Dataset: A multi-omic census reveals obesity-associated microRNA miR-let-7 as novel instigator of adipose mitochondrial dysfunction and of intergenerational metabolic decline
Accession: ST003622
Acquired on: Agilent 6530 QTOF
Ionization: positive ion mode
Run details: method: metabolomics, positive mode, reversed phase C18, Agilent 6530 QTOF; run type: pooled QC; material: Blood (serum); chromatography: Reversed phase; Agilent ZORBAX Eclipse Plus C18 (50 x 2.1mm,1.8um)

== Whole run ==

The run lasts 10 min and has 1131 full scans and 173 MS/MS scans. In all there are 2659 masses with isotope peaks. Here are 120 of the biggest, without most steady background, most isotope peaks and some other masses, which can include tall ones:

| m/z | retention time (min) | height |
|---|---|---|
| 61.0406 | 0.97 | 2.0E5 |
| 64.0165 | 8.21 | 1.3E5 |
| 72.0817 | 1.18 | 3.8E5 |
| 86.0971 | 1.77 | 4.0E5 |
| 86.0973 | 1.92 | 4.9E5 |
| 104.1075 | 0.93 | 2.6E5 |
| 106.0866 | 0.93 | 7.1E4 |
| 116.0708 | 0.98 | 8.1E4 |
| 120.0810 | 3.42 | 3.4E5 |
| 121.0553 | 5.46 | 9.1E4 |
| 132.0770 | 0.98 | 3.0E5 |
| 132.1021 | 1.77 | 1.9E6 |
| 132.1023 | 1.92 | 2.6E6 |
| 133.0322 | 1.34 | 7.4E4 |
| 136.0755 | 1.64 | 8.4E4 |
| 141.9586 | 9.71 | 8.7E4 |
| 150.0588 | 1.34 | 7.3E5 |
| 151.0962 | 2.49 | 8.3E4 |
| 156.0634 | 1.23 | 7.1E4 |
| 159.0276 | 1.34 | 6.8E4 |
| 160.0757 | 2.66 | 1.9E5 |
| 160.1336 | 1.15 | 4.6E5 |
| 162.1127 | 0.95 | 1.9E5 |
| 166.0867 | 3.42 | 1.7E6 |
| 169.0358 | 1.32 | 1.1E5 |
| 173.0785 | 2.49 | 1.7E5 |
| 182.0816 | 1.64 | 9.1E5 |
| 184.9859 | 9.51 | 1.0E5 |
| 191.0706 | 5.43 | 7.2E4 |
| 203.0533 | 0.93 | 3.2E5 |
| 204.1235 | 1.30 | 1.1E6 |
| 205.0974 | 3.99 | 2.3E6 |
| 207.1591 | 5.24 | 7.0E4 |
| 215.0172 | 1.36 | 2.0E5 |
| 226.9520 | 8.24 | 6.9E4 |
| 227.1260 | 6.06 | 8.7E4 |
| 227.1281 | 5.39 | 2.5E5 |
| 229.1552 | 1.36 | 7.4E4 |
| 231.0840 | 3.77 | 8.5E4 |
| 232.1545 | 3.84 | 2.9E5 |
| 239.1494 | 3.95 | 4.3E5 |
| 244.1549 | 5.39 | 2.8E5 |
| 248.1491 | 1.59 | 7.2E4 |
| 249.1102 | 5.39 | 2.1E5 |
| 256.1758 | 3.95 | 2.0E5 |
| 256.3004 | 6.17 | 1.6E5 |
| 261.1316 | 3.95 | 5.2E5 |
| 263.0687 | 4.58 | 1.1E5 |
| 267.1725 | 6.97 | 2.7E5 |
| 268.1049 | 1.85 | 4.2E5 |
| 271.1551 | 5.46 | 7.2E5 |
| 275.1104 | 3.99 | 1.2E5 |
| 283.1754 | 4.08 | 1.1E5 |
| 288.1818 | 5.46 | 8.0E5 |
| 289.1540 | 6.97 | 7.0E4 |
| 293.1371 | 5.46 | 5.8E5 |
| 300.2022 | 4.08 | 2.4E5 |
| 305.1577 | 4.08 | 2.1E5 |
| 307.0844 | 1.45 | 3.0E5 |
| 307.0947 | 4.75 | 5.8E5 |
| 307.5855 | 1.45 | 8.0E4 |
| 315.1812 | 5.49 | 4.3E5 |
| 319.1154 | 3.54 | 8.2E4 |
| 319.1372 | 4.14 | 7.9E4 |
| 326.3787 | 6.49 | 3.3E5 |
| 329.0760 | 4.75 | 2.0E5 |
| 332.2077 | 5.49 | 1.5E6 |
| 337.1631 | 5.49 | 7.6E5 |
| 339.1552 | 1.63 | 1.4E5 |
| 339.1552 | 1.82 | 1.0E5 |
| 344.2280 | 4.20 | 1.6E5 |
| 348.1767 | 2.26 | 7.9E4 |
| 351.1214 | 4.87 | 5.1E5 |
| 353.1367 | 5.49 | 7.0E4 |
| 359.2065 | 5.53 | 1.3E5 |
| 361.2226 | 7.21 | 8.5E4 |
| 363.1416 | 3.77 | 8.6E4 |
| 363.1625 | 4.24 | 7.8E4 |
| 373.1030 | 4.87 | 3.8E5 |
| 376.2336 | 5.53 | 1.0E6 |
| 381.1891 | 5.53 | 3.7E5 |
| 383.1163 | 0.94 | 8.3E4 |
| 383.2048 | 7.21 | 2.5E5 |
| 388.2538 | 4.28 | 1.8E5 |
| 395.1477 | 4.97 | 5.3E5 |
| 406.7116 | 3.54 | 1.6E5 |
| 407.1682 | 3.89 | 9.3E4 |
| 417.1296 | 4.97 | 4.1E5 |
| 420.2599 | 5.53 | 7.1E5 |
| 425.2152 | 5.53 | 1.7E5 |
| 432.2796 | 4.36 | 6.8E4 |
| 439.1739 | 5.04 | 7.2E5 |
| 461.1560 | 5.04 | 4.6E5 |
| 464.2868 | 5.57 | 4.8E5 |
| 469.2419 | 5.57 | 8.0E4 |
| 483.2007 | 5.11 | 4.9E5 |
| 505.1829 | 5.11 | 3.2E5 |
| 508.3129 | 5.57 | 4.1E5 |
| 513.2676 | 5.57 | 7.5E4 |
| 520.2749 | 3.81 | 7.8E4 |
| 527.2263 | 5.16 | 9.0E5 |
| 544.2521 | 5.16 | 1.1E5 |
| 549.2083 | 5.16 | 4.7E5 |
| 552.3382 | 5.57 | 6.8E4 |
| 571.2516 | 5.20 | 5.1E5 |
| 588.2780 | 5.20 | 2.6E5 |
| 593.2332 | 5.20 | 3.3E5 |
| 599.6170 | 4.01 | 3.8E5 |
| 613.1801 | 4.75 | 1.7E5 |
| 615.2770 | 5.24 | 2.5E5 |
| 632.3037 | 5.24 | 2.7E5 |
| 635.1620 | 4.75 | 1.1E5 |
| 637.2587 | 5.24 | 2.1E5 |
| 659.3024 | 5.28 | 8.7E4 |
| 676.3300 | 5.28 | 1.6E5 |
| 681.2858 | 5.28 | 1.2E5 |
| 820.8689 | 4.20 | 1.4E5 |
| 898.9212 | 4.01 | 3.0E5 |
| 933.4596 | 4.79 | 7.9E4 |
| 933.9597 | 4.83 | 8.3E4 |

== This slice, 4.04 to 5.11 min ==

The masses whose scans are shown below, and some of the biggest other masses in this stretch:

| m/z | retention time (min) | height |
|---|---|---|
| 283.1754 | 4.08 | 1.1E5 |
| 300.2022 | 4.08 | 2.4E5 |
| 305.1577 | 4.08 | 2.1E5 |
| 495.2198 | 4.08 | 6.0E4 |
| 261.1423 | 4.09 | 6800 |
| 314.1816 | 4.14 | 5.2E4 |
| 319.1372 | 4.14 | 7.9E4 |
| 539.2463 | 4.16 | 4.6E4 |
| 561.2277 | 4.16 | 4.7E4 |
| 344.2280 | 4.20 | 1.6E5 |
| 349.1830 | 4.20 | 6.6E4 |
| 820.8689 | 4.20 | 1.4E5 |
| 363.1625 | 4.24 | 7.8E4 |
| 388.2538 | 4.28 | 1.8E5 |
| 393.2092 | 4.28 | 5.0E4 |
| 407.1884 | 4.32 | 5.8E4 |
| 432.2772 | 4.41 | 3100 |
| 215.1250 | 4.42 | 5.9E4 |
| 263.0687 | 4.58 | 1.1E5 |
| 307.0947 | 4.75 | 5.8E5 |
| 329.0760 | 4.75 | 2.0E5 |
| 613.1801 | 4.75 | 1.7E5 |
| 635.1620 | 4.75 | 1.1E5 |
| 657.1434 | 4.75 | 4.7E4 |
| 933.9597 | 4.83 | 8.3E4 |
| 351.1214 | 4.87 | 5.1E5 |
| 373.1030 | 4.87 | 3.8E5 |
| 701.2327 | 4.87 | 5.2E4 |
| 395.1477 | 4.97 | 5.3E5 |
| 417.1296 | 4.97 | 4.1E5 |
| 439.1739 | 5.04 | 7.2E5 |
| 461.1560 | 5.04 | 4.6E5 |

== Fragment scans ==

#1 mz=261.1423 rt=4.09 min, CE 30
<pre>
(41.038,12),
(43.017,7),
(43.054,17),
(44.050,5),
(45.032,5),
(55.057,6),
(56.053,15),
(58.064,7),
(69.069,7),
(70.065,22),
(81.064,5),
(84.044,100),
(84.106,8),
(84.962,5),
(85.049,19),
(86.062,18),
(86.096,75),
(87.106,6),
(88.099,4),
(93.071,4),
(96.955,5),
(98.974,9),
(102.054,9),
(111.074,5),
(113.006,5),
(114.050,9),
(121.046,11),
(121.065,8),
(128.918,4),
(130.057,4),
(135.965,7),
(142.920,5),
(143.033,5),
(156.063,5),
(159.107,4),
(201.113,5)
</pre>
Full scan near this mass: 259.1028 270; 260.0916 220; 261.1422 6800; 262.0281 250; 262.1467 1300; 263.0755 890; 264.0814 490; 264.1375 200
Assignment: Assigned ions: 86.096 C5H12N+, 84.044 C4H6NO+, 70.065 C4H8N+, 43.054 C3H7+. Likely formula C11H20N2O5 ([M+H]+, ion C11H21N2O5+).

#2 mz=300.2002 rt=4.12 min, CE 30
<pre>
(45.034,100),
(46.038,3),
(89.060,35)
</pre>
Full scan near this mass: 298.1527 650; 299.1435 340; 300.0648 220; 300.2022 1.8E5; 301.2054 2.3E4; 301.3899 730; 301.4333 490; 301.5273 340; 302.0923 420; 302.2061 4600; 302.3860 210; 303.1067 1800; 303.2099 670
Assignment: [M+NH4]+ of C12H26O7, probably Hexaethylene glycol, OCCOCCOCCOCCOCCOCCO.
Possible structures for C12H26O7 [M+NH4]+ (probability):
- 90% Hexaethylene glycol, OCCOCCOCCOCCOCCOCCO
- 10% something else

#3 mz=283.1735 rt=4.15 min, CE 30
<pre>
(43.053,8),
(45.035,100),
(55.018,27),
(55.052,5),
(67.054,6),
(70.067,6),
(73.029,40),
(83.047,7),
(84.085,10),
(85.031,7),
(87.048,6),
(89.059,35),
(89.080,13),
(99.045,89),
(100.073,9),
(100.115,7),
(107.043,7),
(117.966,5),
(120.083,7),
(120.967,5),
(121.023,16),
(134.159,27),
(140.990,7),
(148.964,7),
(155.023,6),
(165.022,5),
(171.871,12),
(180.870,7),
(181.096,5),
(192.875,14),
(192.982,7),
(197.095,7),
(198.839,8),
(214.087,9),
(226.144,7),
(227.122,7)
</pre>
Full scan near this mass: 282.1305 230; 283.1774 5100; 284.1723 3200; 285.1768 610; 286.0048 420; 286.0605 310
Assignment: [M+H]+ of C12H26O7; best candidate, uncertain: Hexaethylene glycol, OCCOCCOCCOCCOCCOCCO. Another ion of the same compound would help confirm this.

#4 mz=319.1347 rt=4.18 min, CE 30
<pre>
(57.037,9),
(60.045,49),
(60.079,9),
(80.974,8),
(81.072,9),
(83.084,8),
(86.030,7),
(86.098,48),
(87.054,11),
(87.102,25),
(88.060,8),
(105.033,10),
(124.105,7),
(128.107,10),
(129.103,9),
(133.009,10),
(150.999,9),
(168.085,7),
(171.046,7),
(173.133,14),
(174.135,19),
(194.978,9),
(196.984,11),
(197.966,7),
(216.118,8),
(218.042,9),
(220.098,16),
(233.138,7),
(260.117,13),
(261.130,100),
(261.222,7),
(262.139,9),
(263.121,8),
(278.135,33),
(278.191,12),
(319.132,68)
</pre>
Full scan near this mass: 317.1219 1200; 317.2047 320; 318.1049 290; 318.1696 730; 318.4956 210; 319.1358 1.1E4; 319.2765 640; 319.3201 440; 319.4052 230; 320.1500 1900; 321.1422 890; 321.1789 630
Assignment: Low-mass fragments fit 87.054 C3H7N2O+, 86.098 C5H12N+, 83.084 C6H11+, 60.045 C2H6NO+. Commonly read as 86.098 (leucine or isoleucine immonium), though other structures fit. No formula scored well. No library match.

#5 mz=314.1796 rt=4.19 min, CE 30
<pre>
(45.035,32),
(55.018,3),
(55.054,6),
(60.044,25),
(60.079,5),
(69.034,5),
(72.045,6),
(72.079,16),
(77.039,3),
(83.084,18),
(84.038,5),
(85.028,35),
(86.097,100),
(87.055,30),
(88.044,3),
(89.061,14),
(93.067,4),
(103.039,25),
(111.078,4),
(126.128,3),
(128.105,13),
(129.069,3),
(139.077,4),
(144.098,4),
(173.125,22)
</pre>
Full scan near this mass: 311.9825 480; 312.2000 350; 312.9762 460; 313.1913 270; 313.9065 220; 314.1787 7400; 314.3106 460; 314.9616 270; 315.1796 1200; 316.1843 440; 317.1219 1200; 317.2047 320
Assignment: Low-mass fragments fit 103.039 C4H7O3+, 87.055 C3H7N2O+, 86.097 C5H12N+, 60.044 C2H6NO+, 45.035 C2H5O+. Commonly read as 86.097 (leucine or isoleucine immonium), though other structures fit. No formula scored well. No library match.

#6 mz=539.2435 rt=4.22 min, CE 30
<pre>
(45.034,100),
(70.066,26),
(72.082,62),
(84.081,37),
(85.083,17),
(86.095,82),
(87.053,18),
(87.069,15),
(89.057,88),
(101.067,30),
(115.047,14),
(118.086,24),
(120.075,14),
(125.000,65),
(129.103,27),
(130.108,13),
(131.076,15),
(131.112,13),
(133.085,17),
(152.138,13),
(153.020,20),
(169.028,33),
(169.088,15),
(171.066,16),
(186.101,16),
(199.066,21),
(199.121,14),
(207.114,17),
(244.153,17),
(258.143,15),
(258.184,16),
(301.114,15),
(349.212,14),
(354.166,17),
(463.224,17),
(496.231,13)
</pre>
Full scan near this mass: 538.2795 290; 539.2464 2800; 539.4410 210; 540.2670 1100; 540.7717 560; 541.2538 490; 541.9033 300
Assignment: Low-mass fragments fit 118.086 C5H12NO2+, 84.081 C5H10N+, 72.082 C4H10N+, 70.066 C4H8N+, 45.034 C2H5O+. Commonly read as 84.081 (lysine or pipecolate immonium), 70.066 (proline immonium), though other structures fit. No formula scored well. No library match.

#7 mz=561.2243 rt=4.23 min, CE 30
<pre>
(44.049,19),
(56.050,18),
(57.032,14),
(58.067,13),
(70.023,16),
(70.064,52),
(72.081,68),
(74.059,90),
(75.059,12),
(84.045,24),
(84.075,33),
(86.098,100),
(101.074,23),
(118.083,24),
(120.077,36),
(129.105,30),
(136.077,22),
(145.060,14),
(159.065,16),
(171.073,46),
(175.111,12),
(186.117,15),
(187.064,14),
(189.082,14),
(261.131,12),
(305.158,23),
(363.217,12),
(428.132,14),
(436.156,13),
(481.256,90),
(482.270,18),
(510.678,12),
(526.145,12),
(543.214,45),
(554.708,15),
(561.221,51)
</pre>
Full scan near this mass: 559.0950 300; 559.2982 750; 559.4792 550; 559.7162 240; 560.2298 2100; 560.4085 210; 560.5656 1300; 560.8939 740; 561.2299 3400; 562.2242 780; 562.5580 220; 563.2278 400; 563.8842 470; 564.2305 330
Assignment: Neutral losses: H2O to 543.214. Low-mass fragments fit 86.098 C5H12N+, 74.059 C3H8NO+, 72.081 C4H10N+, 70.064 C4H8N+, 44.049 C2H6N+. Commonly read as 86.098 (leucine or isoleucine immonium), 70.064 (proline immonium), though other structures fit. No formula scored well. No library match.

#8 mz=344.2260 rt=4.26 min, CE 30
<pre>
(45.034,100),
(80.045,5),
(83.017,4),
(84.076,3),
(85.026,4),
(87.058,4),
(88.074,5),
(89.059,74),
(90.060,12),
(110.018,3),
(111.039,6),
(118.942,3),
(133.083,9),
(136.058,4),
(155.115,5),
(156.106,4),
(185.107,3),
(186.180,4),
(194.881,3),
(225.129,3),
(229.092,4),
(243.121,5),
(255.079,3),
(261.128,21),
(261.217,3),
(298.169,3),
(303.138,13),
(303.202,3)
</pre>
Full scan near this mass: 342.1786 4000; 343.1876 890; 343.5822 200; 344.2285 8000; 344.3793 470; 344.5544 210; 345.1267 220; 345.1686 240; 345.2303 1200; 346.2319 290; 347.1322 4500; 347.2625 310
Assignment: [M+NH4]+ of C14H30O8, probably heptaethylene glycol, OCCOCCOCCOCCOCCOCCOCCO. This scan alone may not settle the call.
Possible structures for C14H30O8 [M+NH4]+ (probability):
- 81% heptaethylene glycol, OCCOCCOCCOCCOCCOCCOCCO
- 19% something else

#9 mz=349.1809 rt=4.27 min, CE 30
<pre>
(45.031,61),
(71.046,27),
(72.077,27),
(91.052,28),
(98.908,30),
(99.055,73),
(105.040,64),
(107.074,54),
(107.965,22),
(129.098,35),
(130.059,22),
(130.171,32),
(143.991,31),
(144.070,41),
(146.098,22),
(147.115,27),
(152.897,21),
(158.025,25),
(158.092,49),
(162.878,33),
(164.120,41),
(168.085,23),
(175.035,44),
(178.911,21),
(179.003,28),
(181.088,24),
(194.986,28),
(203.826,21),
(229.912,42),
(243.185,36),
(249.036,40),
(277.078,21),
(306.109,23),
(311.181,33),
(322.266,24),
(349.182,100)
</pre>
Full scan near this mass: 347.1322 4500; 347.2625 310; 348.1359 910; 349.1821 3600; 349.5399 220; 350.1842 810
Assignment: Elutes with scan 8, and the two masses fit one molecule, C14H30O8, as [M+NH4]+ there and [M+Na]+ here. The ion is then C14H30NaO8+.

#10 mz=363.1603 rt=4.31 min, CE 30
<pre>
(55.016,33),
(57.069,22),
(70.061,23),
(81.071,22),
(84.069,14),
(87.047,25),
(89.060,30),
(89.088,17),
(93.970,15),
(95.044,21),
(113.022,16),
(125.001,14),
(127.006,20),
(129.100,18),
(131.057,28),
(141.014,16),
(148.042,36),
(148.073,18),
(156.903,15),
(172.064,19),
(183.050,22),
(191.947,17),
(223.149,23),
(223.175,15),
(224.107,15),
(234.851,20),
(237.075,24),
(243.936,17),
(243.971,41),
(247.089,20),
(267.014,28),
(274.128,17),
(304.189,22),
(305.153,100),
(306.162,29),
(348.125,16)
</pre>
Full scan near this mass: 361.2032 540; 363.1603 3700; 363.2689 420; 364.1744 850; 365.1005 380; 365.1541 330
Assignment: Low-mass fragments fit 89.060 C4H9O2+, 81.071 C6H9+, 57.069 C4H9+. Commonly read as 89.060 (polyethylene glycol unit), though other structures fit. No formula scored well. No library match.

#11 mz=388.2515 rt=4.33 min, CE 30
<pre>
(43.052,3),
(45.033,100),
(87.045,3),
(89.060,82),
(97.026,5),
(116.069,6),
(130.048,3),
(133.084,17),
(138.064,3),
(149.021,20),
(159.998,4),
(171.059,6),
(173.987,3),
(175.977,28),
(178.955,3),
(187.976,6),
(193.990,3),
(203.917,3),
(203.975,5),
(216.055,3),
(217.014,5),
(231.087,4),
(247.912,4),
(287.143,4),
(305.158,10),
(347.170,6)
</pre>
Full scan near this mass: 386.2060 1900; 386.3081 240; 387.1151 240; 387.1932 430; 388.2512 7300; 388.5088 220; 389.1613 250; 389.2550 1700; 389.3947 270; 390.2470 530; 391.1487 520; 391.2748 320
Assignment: [M+NH4]+ of C16H34O9; best candidate, uncertain: Octaethylene glycol, OCCOCCOCCOCCOCCOCCOCCOCCO.
Possible structures for C16H34O9 [M+NH4]+ (probability):
- 53% Octaethylene glycol, OCCOCCOCCOCCOCCOCCOCCOCCO
- 47% something else

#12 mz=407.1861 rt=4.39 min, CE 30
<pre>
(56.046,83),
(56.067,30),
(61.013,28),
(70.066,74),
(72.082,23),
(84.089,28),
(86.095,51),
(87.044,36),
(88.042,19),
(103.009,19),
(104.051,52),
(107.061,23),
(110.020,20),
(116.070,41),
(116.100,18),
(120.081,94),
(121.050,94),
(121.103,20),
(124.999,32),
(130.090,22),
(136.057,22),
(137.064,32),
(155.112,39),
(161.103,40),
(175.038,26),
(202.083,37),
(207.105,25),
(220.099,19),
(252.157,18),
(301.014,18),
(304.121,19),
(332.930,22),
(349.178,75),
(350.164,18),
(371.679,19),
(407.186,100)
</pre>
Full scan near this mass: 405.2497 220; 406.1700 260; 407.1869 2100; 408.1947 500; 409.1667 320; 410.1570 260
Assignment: Low-mass fragments fit 116.070 C5H10NO2+, 87.044 C4H7O2+, 86.095 C5H12N+, 72.082 C4H10N+, 70.066 C4H8N+. Commonly read as 86.095 (leucine or isoleucine immonium), 70.066 (proline immonium), though other structures fit. No formula scored well. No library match.

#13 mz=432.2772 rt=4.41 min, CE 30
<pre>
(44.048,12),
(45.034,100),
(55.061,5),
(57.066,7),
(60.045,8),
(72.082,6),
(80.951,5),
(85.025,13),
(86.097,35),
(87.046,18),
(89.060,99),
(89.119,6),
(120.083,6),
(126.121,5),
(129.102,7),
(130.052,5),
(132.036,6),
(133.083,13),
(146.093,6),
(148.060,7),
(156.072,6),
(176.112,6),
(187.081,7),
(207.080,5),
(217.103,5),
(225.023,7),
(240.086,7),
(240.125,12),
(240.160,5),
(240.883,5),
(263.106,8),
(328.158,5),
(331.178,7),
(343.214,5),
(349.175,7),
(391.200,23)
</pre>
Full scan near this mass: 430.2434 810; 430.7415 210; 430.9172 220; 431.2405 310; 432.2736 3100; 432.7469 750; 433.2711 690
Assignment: Best ion formula, uncertain: C18H42NO10+. The call may need more than this one scan.

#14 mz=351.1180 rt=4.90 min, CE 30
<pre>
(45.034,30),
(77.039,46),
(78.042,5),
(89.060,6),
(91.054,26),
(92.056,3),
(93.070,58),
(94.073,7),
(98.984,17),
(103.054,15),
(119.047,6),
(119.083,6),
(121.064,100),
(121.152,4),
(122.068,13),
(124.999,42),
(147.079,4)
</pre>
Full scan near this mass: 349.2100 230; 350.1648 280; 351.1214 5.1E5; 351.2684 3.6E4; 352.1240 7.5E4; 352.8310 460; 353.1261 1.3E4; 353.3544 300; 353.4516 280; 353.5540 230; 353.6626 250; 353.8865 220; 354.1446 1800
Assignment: Likely formula C14H23O8P ([M+H]+, ion C14H24O8P+). Likely class: Phenol ethers.
Possible structures for C14H23O8P [M+H]+ (probability):
- 21% O=P(O)(O)OCCOCCOCCOCCOc1ccccc1 (in silico)
- 79% something else

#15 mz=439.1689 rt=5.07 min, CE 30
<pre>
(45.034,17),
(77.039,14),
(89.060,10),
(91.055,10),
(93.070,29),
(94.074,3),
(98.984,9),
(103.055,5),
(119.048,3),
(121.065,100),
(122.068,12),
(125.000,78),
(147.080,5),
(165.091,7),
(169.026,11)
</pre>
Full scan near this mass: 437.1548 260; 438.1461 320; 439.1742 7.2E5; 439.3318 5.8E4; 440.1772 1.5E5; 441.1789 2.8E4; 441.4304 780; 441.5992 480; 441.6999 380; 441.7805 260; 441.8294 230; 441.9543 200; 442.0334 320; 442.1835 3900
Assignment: Low-mass fragments fit 93.070 C7H9+, 91.055 C7H7+, 89.060 C4H9O2+, 77.039 C6H5+, 45.034 C2H5O+. Ranked ion formulas (unconfirmed): C20H27N2O9+, score 0.11. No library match.

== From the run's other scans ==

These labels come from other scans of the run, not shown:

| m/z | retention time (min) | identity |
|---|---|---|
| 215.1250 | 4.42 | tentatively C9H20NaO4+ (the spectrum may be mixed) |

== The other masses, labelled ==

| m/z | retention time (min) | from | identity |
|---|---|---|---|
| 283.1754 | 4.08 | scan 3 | tentatively Hexaethylene glycol, C12H26O7 [M+H]+, usually a lab contaminant |
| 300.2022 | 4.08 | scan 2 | likely Hexaethylene glycol, C12H26O7 [M+NH4]+, usually a lab contaminant |
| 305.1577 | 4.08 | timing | probably [M+Na]+ of the molecule that gives 300.2022 (likely Hexaethylene glycol), usually a lab contaminant |
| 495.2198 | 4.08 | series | probably a PEG-type polymer or detergent, one of a series with steps of C2H4O |
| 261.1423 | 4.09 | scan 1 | probably C11H20N2O5 [M+H]+ |
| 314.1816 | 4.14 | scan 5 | unassigned |
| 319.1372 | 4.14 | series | probably a PEG-type polymer or detergent, one of a series with steps of C2H4O |
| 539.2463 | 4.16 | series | probably a PEG-type polymer or detergent, one of a series with steps of C2H4O |
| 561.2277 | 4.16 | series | probably a PEG-type polymer or detergent, one of a series with steps of C2H4O |
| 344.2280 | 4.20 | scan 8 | likely heptaethylene glycol, C14H30O8 [M+NH4]+, usually a lab contaminant |
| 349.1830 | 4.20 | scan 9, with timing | probably [M+Na]+ of the molecule that gives 344.2280 (likely heptaethylene glycol), usually a lab contaminant |
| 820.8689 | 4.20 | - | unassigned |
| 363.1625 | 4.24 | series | probably a PEG-type polymer or detergent, one of a series with steps of C2H4O |
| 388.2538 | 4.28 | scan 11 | tentatively Octaethylene glycol, C16H34O9 [M+NH4]+, usually a lab contaminant |
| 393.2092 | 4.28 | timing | probably [M+Na]+ of the molecule that gives 388.2538 (tentatively Octaethylene glycol), usually a lab contaminant |
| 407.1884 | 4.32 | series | probably a PEG-type polymer or detergent, one of a series with steps of C2H4O |
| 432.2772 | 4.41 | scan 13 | tentatively C18H42NO10+ |
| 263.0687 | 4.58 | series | probably a PEG-type polymer or detergent, one of a series with steps of C2H4O |
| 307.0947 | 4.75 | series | probably a PEG-type polymer or detergent, one of a series with steps of C2H4O |
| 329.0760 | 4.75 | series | probably a PEG-type polymer or detergent, one of a series with steps of C2H4O |
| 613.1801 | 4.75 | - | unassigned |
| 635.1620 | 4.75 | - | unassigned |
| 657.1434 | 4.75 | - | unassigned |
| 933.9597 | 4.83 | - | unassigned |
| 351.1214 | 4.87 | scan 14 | probably C14H23O8P [M+H]+, in a PEG-type series, so probably a contaminant |
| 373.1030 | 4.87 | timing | probably [M+Na]+ of the molecule that gives 351.1214 (C14H23O8P), in a PEG-type series, so probably a contaminant |
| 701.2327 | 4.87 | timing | probably [2M+H]+ of the molecule that gives 351.1214 (C14H23O8P), in a PEG-type series, so probably a contaminant |
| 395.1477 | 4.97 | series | probably a PEG-type polymer or detergent, one of a series with steps of C2H4O |
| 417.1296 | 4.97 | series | probably a PEG-type polymer or detergent, one of a series with steps of C2H4O |
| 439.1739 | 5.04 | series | probably a PEG-type polymer or detergent, one of a series with steps of C2H4O |
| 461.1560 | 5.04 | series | probably a PEG-type polymer or detergent, one of a series with steps of C2H4O |

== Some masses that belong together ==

- At 4.08 min, 2 masses probably come from one molecule, likely Hexaethylene glycol (C12H26O7), usually a lab contaminant: 300.2022 [M+NH4]+ and 305.1577 [M+Na]+.
- At 4.20 min, 2 masses probably come from one molecule, likely heptaethylene glycol (C14H30O8), usually a lab contaminant: 344.2280 [M+NH4]+ and 349.1830 [M+Na]+.
- At 4.28 min, 2 masses probably come from one molecule, tentatively Octaethylene glycol (C16H34O9), usually a lab contaminant: 388.2538 [M+NH4]+ and 393.2092 [M+Na]+.
- At 4.87 min, 3 masses probably come from one molecule, C14H23O8P, in a PEG-type series, so probably a contaminant: 351.1214 [M+H]+, 373.1030 [M+Na]+ and 701.2327 [2M+H]+.